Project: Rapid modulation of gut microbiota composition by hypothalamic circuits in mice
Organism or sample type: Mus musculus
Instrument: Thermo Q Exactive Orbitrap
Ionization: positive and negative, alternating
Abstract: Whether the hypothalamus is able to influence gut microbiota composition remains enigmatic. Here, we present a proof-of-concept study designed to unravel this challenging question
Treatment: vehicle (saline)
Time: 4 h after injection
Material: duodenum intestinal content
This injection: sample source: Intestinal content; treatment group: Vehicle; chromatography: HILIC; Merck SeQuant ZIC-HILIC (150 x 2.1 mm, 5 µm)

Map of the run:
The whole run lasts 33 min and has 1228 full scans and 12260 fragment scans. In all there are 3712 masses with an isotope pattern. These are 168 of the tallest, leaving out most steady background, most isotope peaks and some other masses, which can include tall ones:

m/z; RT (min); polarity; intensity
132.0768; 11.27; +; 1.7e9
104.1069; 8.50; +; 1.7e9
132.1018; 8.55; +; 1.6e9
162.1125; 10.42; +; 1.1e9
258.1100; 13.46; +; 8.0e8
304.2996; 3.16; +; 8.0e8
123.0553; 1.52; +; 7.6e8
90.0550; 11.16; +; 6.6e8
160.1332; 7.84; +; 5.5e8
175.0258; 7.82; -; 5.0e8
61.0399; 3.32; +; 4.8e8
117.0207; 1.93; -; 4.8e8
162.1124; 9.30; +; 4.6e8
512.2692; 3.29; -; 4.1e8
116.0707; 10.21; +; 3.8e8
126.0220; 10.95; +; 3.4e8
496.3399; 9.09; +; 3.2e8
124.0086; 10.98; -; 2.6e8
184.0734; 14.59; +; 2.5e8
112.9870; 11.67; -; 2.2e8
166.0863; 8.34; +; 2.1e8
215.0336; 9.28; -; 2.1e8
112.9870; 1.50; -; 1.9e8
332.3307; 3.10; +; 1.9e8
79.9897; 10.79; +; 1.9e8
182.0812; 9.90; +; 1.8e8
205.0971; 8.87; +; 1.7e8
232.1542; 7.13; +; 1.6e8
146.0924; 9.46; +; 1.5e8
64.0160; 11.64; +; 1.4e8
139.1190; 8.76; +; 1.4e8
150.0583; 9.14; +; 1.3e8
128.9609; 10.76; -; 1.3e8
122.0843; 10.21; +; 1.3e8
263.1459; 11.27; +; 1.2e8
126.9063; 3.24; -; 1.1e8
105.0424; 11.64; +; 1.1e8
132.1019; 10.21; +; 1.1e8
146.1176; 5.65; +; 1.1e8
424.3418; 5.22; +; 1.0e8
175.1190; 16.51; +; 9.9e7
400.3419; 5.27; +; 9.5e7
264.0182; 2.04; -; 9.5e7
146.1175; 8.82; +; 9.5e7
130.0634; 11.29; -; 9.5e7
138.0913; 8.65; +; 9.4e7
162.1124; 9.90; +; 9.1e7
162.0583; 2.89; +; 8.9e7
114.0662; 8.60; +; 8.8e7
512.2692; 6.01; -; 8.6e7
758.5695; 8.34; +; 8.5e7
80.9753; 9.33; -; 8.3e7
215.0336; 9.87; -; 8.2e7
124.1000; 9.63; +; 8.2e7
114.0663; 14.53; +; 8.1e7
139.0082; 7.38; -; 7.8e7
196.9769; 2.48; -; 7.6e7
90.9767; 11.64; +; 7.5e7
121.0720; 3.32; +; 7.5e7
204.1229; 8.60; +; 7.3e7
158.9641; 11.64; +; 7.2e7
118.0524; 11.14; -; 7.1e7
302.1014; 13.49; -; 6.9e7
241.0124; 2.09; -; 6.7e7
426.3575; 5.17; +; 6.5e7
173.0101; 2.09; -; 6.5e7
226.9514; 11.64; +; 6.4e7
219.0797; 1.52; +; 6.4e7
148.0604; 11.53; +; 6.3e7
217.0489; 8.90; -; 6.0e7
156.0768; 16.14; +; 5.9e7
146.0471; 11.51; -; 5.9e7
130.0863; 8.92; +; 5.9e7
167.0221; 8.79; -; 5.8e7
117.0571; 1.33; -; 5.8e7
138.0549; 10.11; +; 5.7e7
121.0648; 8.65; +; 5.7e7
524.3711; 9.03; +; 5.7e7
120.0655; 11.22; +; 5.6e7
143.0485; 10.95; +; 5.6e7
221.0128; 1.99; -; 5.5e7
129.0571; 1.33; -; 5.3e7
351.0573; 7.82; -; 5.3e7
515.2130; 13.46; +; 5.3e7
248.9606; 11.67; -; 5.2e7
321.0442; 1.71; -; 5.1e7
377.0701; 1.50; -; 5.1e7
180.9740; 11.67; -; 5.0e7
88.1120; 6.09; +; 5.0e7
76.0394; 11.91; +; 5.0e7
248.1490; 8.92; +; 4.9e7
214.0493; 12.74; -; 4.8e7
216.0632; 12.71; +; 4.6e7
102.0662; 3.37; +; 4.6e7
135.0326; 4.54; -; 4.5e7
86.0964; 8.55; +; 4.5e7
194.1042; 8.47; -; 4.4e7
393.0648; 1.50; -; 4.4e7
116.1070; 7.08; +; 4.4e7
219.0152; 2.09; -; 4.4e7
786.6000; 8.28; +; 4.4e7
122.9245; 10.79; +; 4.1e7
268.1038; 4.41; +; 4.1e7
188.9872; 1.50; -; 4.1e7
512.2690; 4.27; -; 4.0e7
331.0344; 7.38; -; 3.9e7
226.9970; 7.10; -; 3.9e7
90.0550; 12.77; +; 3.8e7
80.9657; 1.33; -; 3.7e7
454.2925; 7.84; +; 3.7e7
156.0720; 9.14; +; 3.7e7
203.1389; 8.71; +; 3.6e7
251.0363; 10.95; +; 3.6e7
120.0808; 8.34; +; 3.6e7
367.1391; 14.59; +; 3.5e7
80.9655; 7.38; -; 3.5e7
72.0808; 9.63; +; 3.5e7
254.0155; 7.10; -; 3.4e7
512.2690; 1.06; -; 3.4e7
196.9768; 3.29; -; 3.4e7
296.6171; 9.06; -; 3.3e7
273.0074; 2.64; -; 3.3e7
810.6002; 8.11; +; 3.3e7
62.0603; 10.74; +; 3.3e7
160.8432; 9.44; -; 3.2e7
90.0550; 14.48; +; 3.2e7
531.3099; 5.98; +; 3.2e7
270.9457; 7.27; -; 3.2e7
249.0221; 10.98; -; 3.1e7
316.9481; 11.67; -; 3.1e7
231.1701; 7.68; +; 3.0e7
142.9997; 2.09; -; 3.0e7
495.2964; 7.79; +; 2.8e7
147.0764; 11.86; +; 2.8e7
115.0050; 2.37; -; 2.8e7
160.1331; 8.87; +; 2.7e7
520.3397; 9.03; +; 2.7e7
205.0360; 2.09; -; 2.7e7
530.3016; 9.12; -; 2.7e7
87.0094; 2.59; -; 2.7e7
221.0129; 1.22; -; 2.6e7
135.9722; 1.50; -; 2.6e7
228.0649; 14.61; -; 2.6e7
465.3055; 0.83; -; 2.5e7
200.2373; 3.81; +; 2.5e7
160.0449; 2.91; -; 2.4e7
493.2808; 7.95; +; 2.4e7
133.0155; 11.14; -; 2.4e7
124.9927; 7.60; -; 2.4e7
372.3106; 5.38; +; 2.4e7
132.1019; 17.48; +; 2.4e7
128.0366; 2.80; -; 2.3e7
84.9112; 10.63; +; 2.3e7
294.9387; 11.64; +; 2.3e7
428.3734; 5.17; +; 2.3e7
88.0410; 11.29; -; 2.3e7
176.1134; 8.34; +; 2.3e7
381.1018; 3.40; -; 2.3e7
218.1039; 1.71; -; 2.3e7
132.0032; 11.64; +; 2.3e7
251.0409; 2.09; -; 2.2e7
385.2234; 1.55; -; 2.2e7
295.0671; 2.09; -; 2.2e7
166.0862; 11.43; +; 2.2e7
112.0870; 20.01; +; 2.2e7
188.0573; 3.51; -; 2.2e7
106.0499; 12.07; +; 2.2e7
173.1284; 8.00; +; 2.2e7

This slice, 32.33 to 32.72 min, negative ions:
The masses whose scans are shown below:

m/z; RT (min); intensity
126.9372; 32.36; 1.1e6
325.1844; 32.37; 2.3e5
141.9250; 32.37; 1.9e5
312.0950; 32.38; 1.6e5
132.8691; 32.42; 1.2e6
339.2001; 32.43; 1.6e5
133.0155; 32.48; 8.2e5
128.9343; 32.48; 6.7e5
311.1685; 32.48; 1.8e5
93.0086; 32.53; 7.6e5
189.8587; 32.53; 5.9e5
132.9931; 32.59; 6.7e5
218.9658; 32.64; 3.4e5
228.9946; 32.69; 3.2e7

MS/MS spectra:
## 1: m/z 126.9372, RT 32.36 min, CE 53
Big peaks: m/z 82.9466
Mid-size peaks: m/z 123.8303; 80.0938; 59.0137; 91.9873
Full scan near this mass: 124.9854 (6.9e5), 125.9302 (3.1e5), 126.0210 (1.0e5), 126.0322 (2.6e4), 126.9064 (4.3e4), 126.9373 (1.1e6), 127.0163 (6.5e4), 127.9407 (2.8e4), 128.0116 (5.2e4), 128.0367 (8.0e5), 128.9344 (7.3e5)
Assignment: Likely inorganic or metal-containing ion. This scan alone may not settle the call. Confidence 0.78.

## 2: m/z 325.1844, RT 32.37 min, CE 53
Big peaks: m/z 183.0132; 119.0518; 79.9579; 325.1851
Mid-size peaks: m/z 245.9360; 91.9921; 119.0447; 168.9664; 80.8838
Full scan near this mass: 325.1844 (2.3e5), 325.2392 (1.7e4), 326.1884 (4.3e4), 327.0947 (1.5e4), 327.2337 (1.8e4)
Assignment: C18H29O3S-; most likely C18H30O3S as [M-H]-. No structure assigned. This scan alone may not settle the call. Confidence 0.72.
Assigned peaks: 183.0132 C8H7O3S- | 325.1851 precursor
Structure candidates for C18H30O3S [M-H]-, most likely first: 4-dodecan-3-ylbenzenesulfonic acid, CCCCCCCCCC(CC)c1ccc(S(=O)(=O)O)cc1 0.06 | 4-dodecan-5-ylbenzenesulfonic acid, CCCCCCCC(CCCC)c1ccc(S(=O)(=O)O)cc1 0.03 | 4-dodecan-2-ylbenzenesulfonic acid, CCCCCCCCCCC(C)c1ccc(S(=O)(=O)O)cc1 0.03 | 4-dodecan-4-ylbenzenesulfonic acid, CCCCCCCCC(CCC)c1ccc(S(=O)(=O)O)cc1 0.03 | 4-dodecan-6-ylbenzenesulfonic acid, CCCCCCC(CCCCC)c1ccc(S(=O)(=O)O)cc1 0.03 | something else 0.82

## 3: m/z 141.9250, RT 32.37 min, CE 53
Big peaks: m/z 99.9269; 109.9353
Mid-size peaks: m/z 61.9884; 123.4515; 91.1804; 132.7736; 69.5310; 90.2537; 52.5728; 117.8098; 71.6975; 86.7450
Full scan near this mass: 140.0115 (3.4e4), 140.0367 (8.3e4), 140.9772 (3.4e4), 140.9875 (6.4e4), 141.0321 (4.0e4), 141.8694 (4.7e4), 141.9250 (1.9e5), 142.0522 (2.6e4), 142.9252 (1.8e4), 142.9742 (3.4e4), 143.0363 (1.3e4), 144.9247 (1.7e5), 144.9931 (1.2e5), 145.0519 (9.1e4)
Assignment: Likely inorganic or metal-containing ion. This scan alone may not settle the call. Confidence 0.78.

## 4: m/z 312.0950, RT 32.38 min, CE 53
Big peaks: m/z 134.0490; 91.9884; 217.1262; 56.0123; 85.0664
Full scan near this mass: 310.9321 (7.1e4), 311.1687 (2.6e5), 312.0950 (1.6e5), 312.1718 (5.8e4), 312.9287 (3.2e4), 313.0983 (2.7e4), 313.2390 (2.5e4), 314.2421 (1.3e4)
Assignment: [M+HCOO]- of C10H13N5O4; a weak lead is Adenosine, Nc1ncnc2c1ncn2C1OC(CO)C(O)C1O or something close to it. Confidence 0.52.
Assigned peaks: 85.0664 C5H9O- | 134.0490 C7H6N2O-•
Structure candidates for C10H13N5O4 [M+HCOO]-, most likely first: Adenosine, Nc1ncnc2c1ncn2C1OC(CO)C(O)C1O 0.41 | something else 0.59

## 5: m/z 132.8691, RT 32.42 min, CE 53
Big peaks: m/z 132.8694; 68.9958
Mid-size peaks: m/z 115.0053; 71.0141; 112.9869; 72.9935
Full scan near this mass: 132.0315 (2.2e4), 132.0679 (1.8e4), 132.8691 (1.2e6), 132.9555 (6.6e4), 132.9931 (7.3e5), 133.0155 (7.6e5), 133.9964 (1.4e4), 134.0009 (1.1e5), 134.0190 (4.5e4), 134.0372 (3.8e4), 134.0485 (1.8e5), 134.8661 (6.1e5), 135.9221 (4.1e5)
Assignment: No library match. No formula scored well. The spectrum may be mixed.

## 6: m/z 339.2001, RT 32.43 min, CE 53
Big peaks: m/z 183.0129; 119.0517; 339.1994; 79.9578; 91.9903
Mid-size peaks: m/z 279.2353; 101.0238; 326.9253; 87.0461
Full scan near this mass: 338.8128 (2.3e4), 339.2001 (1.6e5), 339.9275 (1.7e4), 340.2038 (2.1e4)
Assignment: Best ion formula, uncertain: C19H31O3S-. Confidence 0.64.
Assigned peaks: 87.0461 C4H7O2- | 101.0238 C4H5O3- | 183.0129 C8H7O3S- | 339.1994 precursor

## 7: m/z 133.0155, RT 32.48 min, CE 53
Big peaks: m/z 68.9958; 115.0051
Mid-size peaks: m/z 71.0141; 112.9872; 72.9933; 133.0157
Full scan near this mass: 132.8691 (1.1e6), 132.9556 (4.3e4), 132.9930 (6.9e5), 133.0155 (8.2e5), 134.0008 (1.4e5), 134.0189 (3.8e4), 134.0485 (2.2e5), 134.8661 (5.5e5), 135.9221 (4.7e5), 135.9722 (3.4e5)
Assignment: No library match. No formula scored well. Neutral losses: H2O to 115.0051. Low-mass fragments fit 72.9933 C2HO3-, 71.0141 C3H3O2-. The spectrum may be mixed.

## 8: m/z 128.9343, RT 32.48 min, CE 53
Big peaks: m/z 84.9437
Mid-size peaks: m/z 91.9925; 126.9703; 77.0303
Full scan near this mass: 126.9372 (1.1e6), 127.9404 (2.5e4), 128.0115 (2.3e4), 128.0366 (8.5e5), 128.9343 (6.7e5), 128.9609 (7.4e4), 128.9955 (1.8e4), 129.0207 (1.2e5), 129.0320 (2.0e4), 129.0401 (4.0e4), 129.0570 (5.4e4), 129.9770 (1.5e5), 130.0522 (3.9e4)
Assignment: Likely inorganic or metal-containing ion. Confidence 0.65.

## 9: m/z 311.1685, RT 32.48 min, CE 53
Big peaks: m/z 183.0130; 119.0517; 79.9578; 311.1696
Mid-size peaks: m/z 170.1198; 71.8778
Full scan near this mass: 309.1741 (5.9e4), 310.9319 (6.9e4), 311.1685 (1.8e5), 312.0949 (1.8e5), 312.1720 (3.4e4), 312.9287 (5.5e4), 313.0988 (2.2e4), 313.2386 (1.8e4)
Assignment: [M-H]- of C17H28O3S; probably C11-LAS, CCCCCCC(CCCC)c1ccc(S(=O)(=O)O)cc1 or a near isomer. Confidence 0.81. Class: Benzene and substituted derivatives.
Assigned peaks: 183.0130 C8H7O3S- | 311.1696 precursor

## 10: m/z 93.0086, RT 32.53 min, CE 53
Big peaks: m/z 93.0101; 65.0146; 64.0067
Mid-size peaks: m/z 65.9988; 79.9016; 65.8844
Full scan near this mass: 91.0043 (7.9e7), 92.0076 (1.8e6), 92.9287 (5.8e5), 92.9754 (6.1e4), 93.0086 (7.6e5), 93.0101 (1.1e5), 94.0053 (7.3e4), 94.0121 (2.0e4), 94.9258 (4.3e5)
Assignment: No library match. No formula scored well. Neutral losses: HCN to 65.9988, CO to 65.0146.

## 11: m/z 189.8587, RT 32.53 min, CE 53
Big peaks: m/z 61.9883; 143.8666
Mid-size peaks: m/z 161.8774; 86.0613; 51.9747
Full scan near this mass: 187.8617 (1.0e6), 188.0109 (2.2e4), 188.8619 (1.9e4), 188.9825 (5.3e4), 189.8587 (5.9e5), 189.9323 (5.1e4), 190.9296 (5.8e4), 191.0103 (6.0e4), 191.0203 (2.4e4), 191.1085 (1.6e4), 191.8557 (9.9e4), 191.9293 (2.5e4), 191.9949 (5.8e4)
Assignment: Likely inorganic or metal-containing ion. This scan alone may not settle the call. Confidence 0.78.

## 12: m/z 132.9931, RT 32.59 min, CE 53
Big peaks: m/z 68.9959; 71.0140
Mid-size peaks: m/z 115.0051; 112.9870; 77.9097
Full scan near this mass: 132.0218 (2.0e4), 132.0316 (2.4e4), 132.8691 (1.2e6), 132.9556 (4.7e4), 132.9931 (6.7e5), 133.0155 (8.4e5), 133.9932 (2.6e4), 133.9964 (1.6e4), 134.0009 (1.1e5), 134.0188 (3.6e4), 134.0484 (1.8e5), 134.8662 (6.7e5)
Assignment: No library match. No formula scored well. Low-mass fragments fit 71.0140 C3H3O2-. The spectrum may be mixed.

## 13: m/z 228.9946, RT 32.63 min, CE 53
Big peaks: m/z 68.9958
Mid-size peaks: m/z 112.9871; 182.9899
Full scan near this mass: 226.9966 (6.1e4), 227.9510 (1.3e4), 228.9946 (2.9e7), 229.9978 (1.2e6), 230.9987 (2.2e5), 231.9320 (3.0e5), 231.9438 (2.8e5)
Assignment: Best ion formula, uncertain: C4H3F6O4-. Confidence 0.84.
Assigned peaks: 68.9958 CF3-

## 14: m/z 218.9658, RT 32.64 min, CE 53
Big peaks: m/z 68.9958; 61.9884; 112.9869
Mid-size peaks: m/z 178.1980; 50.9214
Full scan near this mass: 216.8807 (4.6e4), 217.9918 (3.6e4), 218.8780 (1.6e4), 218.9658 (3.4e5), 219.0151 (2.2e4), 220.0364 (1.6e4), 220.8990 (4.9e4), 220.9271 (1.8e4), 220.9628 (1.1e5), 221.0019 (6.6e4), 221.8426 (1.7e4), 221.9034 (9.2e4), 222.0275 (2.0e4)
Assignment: Best ion formula, uncertain: C3H2ClF6O2-. This scan alone may not settle the call. Confidence 0.81.
Assigned peaks: 68.9958 CF3-

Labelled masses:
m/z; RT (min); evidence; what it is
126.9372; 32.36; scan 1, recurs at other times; probably an inorganic or metal-containing ion (perhaps background, or a peak's tail)
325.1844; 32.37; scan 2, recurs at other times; probably C18H30O3S [M-H]- (perhaps background, or a peak's tail)
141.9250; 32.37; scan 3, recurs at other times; probably an inorganic or metal-containing ion (perhaps background, or a peak's tail)
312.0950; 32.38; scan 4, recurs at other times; tentatively Adenosine or an isomer, C10H13N5O4 [M+HCOO]- (perhaps background, or a peak's tail)
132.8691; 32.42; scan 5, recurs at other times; unknown (perhaps background, or a peak's tail)
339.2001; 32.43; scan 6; tentatively C19H31O3S-
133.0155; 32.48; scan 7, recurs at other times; unknown (perhaps background, or a peak's tail)
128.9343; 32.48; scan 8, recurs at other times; probably an inorganic or metal-containing ion (perhaps background, or a peak's tail)
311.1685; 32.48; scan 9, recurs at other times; likely C11-LAS or an isomer, C17H28O3S [M-H]-, usually a lab contaminant (perhaps background, or a peak's tail)
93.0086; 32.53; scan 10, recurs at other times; unknown (perhaps background, or a peak's tail)
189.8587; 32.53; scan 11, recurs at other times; probably an inorganic or metal-containing ion (perhaps background, or a peak's tail)
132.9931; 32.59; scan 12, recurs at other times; unknown (perhaps background, or a peak's tail)
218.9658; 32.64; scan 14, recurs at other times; tentatively C3H2ClF6O2- (perhaps background, or a peak's tail)
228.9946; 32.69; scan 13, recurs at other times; tentatively C4H3F6O4- (perhaps background, or a peak's tail)